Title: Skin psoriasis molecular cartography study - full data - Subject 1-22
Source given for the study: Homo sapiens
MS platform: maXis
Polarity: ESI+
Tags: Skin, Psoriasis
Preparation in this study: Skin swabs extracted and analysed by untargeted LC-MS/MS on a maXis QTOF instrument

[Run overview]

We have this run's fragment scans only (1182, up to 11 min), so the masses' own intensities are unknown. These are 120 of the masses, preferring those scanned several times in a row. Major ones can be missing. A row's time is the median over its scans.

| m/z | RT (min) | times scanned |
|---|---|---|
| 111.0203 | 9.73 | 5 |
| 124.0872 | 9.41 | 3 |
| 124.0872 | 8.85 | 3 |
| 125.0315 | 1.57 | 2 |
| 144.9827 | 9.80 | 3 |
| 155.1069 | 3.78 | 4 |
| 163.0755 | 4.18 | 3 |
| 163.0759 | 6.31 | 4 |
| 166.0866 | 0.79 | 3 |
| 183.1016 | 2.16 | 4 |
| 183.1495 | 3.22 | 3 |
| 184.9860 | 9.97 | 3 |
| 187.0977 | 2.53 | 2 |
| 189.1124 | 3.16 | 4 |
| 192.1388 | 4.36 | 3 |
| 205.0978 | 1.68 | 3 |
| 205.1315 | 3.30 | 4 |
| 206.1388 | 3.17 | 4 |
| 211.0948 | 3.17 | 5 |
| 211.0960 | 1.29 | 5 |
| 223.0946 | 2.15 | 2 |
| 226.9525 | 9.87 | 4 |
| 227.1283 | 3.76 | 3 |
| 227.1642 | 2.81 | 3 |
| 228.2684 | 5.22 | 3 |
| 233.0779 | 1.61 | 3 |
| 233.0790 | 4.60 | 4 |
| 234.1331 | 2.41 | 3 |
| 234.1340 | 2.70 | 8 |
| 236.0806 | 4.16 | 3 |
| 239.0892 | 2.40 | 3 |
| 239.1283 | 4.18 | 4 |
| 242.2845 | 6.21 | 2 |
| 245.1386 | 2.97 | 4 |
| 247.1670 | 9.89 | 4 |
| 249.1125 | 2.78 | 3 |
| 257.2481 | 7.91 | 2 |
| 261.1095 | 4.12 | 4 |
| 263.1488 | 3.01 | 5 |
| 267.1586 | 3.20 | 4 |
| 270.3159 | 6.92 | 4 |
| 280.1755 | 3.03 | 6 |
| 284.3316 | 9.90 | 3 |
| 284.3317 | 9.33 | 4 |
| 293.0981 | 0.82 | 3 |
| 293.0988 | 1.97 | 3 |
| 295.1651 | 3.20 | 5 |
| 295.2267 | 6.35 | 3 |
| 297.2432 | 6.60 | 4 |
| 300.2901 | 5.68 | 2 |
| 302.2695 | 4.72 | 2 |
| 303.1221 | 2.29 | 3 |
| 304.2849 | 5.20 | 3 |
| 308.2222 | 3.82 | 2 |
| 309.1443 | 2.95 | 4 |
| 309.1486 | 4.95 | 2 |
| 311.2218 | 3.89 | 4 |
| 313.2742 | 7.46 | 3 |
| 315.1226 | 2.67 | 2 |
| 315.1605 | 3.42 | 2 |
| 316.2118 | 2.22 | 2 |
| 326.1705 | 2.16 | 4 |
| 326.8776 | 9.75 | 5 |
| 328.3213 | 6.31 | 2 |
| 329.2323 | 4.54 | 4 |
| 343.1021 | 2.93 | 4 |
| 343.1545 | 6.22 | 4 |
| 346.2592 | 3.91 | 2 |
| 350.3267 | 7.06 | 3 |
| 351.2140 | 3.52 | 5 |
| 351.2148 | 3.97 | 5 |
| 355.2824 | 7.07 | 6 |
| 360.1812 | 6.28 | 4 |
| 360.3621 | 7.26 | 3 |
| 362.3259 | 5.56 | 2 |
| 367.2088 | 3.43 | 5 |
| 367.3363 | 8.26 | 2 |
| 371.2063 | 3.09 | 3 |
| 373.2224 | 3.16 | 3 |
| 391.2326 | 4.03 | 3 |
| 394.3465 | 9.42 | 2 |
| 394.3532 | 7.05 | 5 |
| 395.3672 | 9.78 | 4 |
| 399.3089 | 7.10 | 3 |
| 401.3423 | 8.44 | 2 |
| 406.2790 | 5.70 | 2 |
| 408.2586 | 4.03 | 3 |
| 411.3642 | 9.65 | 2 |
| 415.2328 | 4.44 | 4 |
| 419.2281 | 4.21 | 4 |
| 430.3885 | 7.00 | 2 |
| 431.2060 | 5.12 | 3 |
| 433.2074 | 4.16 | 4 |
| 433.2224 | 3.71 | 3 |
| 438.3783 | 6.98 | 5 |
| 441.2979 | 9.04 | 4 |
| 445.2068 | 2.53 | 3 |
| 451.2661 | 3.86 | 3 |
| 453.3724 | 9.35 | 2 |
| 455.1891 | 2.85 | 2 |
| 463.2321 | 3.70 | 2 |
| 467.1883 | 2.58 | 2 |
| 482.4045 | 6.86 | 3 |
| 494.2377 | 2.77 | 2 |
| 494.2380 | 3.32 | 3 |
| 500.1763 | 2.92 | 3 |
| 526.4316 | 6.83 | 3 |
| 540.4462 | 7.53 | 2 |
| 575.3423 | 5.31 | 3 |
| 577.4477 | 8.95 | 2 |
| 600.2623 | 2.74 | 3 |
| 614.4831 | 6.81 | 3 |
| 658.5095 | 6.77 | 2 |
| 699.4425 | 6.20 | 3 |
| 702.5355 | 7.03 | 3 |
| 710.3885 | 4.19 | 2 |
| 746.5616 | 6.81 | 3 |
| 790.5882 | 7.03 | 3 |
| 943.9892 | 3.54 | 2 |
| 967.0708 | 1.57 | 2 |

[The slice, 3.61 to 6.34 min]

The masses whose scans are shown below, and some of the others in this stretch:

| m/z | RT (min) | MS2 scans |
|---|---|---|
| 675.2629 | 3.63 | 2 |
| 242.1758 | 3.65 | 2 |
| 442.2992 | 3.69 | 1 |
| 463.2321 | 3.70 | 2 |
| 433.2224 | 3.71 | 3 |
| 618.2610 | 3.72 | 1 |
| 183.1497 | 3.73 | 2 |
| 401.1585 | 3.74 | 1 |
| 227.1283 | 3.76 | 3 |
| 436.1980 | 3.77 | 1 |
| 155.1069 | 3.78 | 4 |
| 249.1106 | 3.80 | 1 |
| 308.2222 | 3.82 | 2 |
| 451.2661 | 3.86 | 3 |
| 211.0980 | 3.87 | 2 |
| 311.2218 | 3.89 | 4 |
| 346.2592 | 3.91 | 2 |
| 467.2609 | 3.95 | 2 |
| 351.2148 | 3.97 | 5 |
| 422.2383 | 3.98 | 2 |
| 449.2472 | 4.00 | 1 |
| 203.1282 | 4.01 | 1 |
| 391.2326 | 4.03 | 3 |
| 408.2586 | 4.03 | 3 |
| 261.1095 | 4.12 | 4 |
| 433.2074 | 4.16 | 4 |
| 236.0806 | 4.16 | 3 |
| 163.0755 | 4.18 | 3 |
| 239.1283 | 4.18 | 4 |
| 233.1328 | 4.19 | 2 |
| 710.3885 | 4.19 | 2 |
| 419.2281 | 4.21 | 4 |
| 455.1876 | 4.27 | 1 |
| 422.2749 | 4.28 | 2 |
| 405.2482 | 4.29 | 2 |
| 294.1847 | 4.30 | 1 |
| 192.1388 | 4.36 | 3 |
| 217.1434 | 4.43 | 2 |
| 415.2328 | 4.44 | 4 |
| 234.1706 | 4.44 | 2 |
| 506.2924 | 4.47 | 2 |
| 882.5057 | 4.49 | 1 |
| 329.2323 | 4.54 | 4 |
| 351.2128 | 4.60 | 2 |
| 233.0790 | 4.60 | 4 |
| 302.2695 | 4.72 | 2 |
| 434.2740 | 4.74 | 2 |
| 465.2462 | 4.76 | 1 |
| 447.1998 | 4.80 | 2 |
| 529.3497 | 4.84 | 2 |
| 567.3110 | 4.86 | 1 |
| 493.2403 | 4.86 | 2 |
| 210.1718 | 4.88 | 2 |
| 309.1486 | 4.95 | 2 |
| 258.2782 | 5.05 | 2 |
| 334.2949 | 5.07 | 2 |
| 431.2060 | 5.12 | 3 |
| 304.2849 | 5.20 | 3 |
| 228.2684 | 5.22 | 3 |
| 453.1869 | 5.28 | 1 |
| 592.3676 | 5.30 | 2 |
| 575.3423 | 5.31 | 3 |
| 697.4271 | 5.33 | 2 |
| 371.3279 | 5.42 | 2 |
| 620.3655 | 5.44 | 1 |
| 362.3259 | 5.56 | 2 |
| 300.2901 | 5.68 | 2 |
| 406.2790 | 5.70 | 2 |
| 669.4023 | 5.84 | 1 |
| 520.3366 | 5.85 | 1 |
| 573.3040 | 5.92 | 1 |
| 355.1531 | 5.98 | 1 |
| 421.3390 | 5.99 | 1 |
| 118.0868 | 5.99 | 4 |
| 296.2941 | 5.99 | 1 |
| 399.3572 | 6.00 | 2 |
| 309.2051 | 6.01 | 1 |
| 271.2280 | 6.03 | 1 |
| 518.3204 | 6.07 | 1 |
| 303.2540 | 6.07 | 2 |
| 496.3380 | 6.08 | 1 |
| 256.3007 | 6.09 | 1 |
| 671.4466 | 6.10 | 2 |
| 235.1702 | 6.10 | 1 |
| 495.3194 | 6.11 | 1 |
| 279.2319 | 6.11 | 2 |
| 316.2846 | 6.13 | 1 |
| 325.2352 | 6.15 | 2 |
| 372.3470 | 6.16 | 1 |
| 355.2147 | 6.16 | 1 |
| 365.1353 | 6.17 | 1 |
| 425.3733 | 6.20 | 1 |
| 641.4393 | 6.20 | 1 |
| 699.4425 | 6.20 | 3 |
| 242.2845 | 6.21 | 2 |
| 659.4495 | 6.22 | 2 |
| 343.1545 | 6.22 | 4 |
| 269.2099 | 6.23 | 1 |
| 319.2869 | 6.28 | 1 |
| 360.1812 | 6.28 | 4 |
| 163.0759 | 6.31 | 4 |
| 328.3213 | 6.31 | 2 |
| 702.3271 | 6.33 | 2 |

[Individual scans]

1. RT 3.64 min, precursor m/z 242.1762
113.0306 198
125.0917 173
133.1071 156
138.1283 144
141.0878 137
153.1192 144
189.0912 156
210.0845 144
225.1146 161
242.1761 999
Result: Tentative composition C13H24NO3+. A better scan would help confirm this. Much of the strong signal is not assigned to this ion.

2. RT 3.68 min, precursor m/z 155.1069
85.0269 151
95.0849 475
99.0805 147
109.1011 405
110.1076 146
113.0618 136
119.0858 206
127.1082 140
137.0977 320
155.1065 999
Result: Composition C9H15O2+; not identified further. A better scan would help confirm this.

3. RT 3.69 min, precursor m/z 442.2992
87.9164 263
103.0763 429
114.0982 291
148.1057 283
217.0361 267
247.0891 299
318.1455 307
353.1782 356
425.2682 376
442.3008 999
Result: Tentative composition C20H44NO9+. A better scan would help confirm this. Much of the strong signal is not assigned to this ion.

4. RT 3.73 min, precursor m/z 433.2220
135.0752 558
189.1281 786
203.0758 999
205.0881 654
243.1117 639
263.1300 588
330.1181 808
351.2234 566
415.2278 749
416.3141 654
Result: Composition C24H33O7+; not identified further. A better scan would help confirm this. Much of the strong signal is not assigned to this ion.

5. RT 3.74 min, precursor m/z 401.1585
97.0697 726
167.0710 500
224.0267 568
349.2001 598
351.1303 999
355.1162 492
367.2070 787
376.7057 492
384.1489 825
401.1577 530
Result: Tentative composition C22H25O7+. A better scan would help confirm this. Much of the strong signal is not assigned to this ion.

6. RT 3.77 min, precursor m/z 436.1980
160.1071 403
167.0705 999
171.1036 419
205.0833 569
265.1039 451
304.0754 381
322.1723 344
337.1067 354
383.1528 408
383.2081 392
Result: Tentative composition C22H30NO8+. A better scan would help confirm this. Much of the strong signal is not assigned to this ion.

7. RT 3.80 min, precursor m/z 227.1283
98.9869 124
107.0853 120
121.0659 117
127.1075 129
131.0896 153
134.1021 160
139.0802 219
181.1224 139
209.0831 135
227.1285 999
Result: Tentative composition C12H19O4+.

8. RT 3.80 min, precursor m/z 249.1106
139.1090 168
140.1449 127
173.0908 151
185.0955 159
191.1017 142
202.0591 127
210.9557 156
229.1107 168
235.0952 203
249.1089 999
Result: Tentative composition C12H18NaO4+. A better scan would help confirm this.

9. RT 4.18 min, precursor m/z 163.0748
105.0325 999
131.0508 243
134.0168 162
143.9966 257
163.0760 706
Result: Ion C10H11O2+, likely [M+H]+ of C10H10O2; structure open.
Candidates for C10H10O2 [M+H]+, with the chance of each: Benzoylacetone, CC(=O)CC(=O)c1ccccc1: 0.25; Allyl benzoate, C=CCOC(=O)c1ccccc1: 0.10; 1-(7-methoxycyclohepta-1,3,4,6-tetraen-1-yl)ethanone, COC1=CC=C=CC=C1C(C)=O: 0.08; something else: 0.57
Peak formulas, by exact mass: 163.0760 C10H11O2+ (precursor); 105.0325 C7H5O+ (C3H6O lost)

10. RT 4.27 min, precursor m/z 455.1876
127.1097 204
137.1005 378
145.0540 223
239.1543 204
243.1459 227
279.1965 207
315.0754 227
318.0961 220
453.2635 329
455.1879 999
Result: Tentative composition C20H32NaO10+. This ion alone may not settle the call. Much of the strong signal is not assigned to this ion.

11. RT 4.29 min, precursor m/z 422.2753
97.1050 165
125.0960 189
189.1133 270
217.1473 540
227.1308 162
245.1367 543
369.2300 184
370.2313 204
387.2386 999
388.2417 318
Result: Composition C20H40NO8+; not identified further. Likely class: Fatty Acyls.
Peak formulas, by exact mass: 387.2386 C20H35O7+ (H2O + NH3 lost); 245.1367 C12H21O5+; 227.1308 C15H17NO+•; 217.1473 C14H19NO+•; 189.1133 C9H17O4+; 125.0960 C8H13O+

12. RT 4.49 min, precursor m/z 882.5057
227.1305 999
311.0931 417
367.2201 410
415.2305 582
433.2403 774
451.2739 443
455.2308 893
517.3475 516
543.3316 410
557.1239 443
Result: Tentative composition C42H76NO18+.
Peak formulas, by exact mass: 455.2308 C26H33NO6+•; 415.2305 C21H35O8+; 227.1305 C15H17NO+•

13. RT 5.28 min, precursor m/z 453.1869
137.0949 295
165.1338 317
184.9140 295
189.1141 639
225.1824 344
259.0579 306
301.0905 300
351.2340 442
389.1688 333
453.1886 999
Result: Tentative composition C24H30NaO7+. This ion alone may not settle the call. Much of the strong signal is not assigned to this ion.

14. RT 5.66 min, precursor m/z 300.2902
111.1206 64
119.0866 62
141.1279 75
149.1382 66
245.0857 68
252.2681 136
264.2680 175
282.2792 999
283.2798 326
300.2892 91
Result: Composition C18H38NO2+; not identified further.
Peak formulas, by exact mass: 300.2892 C18H38NO2+ (precursor); 282.2792 C18H36NO+ (H2O lost); 264.2680 C18H34N+ (2 H2O lost); 252.2681 C17H34N+ (CH4O2 lost); 141.1279 C9H17O+; 119.0866 C9H11+

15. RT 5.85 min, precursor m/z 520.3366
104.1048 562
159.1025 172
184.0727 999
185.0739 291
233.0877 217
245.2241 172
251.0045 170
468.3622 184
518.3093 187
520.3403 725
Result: Composition C26H51NO7P+; not identified further. A better scan would help confirm this.

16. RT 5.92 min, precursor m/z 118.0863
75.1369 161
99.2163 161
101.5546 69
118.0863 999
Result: Tentative composition C5H12NO2+. A better scan would help confirm this.

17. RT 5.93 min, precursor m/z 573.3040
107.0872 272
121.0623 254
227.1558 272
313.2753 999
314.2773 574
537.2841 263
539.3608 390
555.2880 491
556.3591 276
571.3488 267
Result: Tentative composition C25H50O12P+. A better scan would help confirm this.

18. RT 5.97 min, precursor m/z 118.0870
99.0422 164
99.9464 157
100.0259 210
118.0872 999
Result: Tentative composition C5H12NO2+. A better scan would help confirm this.

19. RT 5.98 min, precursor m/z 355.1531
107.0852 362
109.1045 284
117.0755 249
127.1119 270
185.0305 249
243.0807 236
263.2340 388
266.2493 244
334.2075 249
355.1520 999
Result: Tentative composition C21H23O5+. The call may need more than this one scan. Much of the strong signal is not assigned to this ion.

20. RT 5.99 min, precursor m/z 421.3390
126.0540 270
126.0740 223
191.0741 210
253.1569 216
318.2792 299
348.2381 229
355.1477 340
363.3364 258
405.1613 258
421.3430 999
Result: Tentative composition C23H46N2NaO3+. A better scan would help confirm this. Much of the strong signal is not assigned to this ion.

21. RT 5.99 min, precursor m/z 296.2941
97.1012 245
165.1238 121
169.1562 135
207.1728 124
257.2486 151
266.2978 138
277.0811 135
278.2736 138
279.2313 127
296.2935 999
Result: Tentative composition C19H38NO+. A better scan would help confirm this.

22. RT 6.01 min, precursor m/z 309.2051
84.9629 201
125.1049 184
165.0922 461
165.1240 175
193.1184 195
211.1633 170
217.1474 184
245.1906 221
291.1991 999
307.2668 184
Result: Tentative composition C18H29O4+. Much of the strong signal is not assigned to this ion.

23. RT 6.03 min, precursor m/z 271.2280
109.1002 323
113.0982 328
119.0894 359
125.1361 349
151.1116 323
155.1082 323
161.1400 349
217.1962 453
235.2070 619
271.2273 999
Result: Composition C16H31O3+; not identified further. A better scan would help confirm this. Much of the strong signal is not assigned to this ion.

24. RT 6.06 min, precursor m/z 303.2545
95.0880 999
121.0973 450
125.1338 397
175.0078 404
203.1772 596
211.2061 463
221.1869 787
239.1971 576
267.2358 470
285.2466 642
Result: Composition C17H35O4+; not identified further. A better scan would help confirm this. Much of the strong signal is not assigned to this ion.

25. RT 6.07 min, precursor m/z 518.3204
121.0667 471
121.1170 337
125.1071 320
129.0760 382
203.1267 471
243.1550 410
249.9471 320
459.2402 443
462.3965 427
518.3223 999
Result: Tentative composition C24H50NNaO7P+. A better scan would help confirm this.

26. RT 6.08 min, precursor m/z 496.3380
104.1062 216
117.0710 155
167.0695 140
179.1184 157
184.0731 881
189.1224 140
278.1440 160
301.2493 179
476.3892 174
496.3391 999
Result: Fragments are those of a lysophosphatidylcholine. Mass fits LPC 16:0, C24H50NO7P, as [M+H]+.
Peak formulas, by exact mass: 496.3391 C24H51NO7P+ (precursor); 184.0731 C5H15NO4P+; 167.0695 C9H11O3+; 117.0710 C9H9+; 104.1062 C5H14NO+

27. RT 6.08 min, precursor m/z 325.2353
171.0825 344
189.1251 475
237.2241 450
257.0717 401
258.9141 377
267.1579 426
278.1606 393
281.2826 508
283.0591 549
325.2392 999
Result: Not annotated.

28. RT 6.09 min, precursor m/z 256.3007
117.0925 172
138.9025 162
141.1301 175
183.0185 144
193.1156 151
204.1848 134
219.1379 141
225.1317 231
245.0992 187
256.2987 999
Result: Tentative composition C17H38N+. A better scan would help confirm this. Much of the strong signal is not assigned to this ion.

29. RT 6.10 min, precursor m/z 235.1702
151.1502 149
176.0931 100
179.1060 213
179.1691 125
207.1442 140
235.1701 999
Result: Composition C15H23O2+; not identified further. A better scan would help confirm this.

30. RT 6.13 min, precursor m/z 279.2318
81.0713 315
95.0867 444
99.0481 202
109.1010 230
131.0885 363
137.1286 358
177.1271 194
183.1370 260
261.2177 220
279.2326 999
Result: Composition C18H31O2+; not identified further.

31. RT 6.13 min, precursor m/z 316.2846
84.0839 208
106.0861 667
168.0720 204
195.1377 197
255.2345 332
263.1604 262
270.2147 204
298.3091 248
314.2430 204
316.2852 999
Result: Composition C18H38NO3+; not identified further. Much of the strong signal is not assigned to this ion.

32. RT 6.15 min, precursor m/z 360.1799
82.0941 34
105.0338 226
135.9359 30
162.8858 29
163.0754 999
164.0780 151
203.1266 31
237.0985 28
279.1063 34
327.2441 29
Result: Composition C20H26NO5+; not identified further. A better scan would help confirm this.
Peak formulas, by exact mass: 163.0754 C10H11O2+; 105.0338 C7H5O+

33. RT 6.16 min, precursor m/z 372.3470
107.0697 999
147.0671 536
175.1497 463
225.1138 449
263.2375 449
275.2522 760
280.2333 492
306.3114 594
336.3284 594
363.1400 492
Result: Tentative composition C22H46NO3+. Much of the strong signal is not assigned to this ion.

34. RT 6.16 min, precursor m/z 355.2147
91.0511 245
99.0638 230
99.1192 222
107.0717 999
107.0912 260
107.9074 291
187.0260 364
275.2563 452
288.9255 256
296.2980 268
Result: Tentative composition C16H35O6S+. A better scan would help confirm this. Much of the strong signal is not assigned to this ion.

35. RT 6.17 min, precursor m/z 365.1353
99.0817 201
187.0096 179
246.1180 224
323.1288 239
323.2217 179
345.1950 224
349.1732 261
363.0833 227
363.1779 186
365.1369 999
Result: Tentative composition C20H22NaO5+. A better scan would help confirm this. Much of the strong signal is not assigned to this ion.

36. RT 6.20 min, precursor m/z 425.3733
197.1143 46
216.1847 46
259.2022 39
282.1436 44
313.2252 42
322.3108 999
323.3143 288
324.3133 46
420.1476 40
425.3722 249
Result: Ion C25H49N2O3+, likely [M+H]+ of C25H48N2O3; structure open. Likely class: Carboxylic acids and derivatives.
Candidates, with the chance of each: CCCCCCCCC=CCCCCCCCC(=O)NCCC[N+](C)(C)CC(=O)[O-] as [M+H]+: 0.45; CCCCCCCCC=CCCCCCCCC(=O)NCCC[N+](C)(C)CC(=O)O as [M]+: 0.16; something else: 0.39
Peak formulas, by exact mass: 425.3722 C25H49N2O3+ (precursor); 322.3108 C21H40NO+

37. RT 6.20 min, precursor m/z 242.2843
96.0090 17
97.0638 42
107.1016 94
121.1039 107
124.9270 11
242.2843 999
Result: Tentative composition C16H36N+.

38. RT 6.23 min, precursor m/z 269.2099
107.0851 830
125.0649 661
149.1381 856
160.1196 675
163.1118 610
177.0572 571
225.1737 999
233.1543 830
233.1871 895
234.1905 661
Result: Composition C16H29O3+; not identified further. A better scan would help confirm this. Much of the strong signal is not assigned to this ion.

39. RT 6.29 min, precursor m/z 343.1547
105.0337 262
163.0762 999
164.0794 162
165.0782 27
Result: Tentatively Di(propylene glycol) dibenzoate, CC(COCC(C)OC(=O)c1ccccc1)OC(=O)c1ccccc1 or a related isomer (C20H22O5, [M+H]+). A better scan would help confirm this.
Candidates for C20H22O5 [M+H]+, with the chance of each: Di(propylene glycol) dibenzoate, CC(COCC(C)OC(=O)c1ccccc1)OC(=O)c1ccccc1: 0.39; 2-(2-benzoyloxypropoxy)propyl benzoate, CC(COC(=O)c1ccccc1)OCC(C)OC(=O)c1ccccc1: 0.08; 3-(3-benzoyloxypropoxy)propyl benzoate, O=C(OCCCOCCCOC(=O)c1ccccc1)c1ccccc1: 0.07; something else: 0.46
Peak formulas, by exact mass: 163.0762 C10H11O2+; 105.0337 C7H5O+

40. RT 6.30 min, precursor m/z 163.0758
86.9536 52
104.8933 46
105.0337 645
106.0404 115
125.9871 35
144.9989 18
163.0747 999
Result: Composition C10H11O2+; not identified further.
Candidates, with the chance of each: Allyl benzoate, C=CCOC(=O)c1ccccc1 as [M+H]+: 0.25; Benzoylacetone, CC(=O)CC(=O)c1ccccc1 as [M+H]+: 0.11; 3-hydroxypropyl benzoate, O=C(OCCCO)c1ccccc1 as [M+H-H2O]+: 0.06; something else: 0.58
Peak formulas, by exact mass: 163.0747 C10H11O2+ (precursor); 106.0404 C7H6O+•; 105.0337 C7H5O+ (C3H6O lost)

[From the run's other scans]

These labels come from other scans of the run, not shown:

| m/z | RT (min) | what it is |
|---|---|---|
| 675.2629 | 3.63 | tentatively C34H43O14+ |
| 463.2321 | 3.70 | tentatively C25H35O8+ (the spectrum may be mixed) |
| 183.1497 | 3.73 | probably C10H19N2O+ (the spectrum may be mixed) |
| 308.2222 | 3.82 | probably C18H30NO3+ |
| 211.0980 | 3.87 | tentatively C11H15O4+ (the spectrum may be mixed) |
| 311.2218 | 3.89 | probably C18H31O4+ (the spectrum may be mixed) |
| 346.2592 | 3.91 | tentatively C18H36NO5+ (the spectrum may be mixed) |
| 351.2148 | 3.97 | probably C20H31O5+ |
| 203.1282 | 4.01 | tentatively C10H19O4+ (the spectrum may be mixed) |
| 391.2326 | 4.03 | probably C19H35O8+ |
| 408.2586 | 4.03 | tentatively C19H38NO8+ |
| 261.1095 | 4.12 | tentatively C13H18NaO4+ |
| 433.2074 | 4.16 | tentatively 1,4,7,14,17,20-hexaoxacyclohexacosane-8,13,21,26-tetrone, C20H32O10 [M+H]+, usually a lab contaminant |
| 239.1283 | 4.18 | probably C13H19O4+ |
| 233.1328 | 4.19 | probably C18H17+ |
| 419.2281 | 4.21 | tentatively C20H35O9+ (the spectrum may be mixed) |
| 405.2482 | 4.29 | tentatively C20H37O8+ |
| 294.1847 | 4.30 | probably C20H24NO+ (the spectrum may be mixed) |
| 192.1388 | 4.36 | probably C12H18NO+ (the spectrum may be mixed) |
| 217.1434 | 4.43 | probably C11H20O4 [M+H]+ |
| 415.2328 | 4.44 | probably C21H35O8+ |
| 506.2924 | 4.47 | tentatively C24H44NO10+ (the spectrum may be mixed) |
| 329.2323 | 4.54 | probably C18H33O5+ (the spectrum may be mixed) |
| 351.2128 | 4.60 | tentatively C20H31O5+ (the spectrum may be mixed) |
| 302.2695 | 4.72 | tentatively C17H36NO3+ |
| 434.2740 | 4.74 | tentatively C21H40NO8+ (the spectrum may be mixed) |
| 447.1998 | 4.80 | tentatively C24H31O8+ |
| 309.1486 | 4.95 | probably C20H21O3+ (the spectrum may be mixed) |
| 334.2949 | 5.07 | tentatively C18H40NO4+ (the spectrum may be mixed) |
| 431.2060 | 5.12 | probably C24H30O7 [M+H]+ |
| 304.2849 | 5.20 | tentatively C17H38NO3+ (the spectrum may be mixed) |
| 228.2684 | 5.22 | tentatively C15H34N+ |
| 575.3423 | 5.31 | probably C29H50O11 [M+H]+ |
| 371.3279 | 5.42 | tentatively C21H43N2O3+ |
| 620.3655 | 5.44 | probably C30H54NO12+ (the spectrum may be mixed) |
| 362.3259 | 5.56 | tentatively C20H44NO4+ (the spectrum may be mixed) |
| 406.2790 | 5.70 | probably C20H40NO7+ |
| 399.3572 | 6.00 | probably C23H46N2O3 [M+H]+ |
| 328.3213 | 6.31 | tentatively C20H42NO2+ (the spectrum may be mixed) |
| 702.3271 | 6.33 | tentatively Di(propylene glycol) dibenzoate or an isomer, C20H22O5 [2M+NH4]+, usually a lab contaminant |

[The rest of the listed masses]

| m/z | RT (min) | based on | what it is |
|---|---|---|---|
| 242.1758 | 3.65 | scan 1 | tentatively C13H24NO3+ (the spectrum may be mixed) |
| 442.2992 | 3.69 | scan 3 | tentatively C20H44NO9+ (the spectrum may be mixed) |
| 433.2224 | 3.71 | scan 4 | probably C24H33O7+ (the spectrum may be mixed) |
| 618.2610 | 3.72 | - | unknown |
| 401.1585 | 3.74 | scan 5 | tentatively C22H25O7+ (the spectrum may be mixed) |
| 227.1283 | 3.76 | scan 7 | tentatively C12H19O4+ |
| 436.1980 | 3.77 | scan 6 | tentatively C22H30NO8+ (the spectrum may be mixed) |
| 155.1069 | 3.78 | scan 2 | probably C9H15O2+ |
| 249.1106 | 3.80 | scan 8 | tentatively C12H18NaO4+ |
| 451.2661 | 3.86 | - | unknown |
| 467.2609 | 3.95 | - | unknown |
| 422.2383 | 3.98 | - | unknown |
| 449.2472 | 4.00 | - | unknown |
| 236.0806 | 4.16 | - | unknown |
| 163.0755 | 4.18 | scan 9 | probably C10H10O2 [M+H]+ |
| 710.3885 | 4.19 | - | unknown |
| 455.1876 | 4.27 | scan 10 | tentatively C20H32NaO10+ (the spectrum may be mixed) |
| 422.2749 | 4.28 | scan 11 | C20H40NO8+ |
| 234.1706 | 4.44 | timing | probably [M+NH4]+ of the molecule that gives 217.1434 (C11H20O4) |
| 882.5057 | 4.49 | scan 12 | tentatively C42H76NO18+ |
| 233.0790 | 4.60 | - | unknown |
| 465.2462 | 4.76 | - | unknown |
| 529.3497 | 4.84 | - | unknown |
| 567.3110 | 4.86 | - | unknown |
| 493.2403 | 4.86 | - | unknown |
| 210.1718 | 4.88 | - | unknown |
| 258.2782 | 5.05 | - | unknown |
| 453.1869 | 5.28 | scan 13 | tentatively C24H30NaO7+ (the spectrum may be mixed) |
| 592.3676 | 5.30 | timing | probably [M+NH4]+ of the molecule that gives 575.3423 (C29H50O11) |
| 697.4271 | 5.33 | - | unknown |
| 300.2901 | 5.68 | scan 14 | C18H38NO2+ |
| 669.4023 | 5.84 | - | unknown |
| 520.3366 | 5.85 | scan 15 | probably C26H51NO7P+ |
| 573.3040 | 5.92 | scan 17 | tentatively C25H50O12P+ |
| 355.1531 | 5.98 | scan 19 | tentatively C21H23O5+ (the spectrum may be mixed) |
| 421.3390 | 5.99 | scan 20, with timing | probably [M+Na]+ of the molecule that gives 399.3572 (C23H46N2O3) |
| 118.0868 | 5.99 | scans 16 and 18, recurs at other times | tentatively C5H12NO2+ (perhaps background, or a peak's tail) |
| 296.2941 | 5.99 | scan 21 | tentatively C19H38NO+ |
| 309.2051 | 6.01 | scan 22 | tentatively C18H29O4+ (the spectrum may be mixed) |
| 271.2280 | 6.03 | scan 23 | probably C16H31O3+ (the spectrum may be mixed) |
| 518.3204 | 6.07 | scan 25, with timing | probably [M+Na]+ of the molecule that gives 496.3380 (LPC 16:0) |
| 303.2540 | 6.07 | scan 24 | probably C17H35O4+ (the spectrum may be mixed) |
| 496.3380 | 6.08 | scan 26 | LPC 16:0, C24H50NO7P [M+H]+ |
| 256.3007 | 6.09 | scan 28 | tentatively C17H38N+ (the spectrum may be mixed) |
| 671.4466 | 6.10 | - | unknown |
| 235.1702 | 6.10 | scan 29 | probably C15H23O2+ |
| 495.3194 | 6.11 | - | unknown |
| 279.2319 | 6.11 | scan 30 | probably C18H31O2+ |
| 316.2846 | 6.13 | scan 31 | probably C18H38NO3+ (the spectrum may be mixed) |
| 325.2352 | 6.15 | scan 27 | unknown |
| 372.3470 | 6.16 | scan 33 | tentatively C22H46NO3+ (the spectrum may be mixed) |
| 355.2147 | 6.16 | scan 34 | tentatively C16H35O6S+ (the spectrum may be mixed) |
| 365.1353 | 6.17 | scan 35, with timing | probably [M+Na]+ of the molecule that gives 343.1545 (tentatively Di(propylene glycol) dibenzoate or an isomer), usually a lab contaminant |
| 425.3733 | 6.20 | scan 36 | probably C25H48N2O3 [M+H]+ |
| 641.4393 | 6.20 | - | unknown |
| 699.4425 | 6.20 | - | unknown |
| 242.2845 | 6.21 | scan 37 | tentatively C16H36N+ |
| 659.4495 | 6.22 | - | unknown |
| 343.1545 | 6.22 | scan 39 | tentatively Di(propylene glycol) dibenzoate or an isomer, C20H22O5 [M+H]+, usually a lab contaminant |
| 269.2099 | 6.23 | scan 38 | probably C16H29O3+ (the spectrum may be mixed) |
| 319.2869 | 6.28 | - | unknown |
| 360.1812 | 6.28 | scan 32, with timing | probably [M+NH4]+ of the molecule that gives 343.1545 (tentatively Di(propylene glycol) dibenzoate or an isomer), usually a lab contaminant |
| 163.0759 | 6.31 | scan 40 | C10H11O2+ |

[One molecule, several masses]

- At 4.43 min, 2 masses probably come from one molecule, C11H20O4: 217.1434 [M+H]+ and 234.1706 [M+NH4]+.
- At 5.31 min, 2 masses probably come from one molecule, C29H50O11: 575.3423 [M+H]+ and 592.3676 [M+NH4]+.
- At 6.00 min, 2 masses probably come from one molecule, C23H46N2O3: 399.3572 [M+H]+ and 421.3390 [M+Na]+.
- At 6.08 min, 2 masses probably come from one molecule, LPC 16:0 (C24H50NO7P): 496.3380 [M+H]+ and 518.3204 [M+Na]+.
- At 6.22 min, 3 masses probably come from one molecule, tentatively Di(propylene glycol) dibenzoate or an isomer (C20H22O5), usually a lab contaminant: 343.1545 [M+H]+, 365.1353 [M+Na]+ and 360.1812 [M+NH4]+.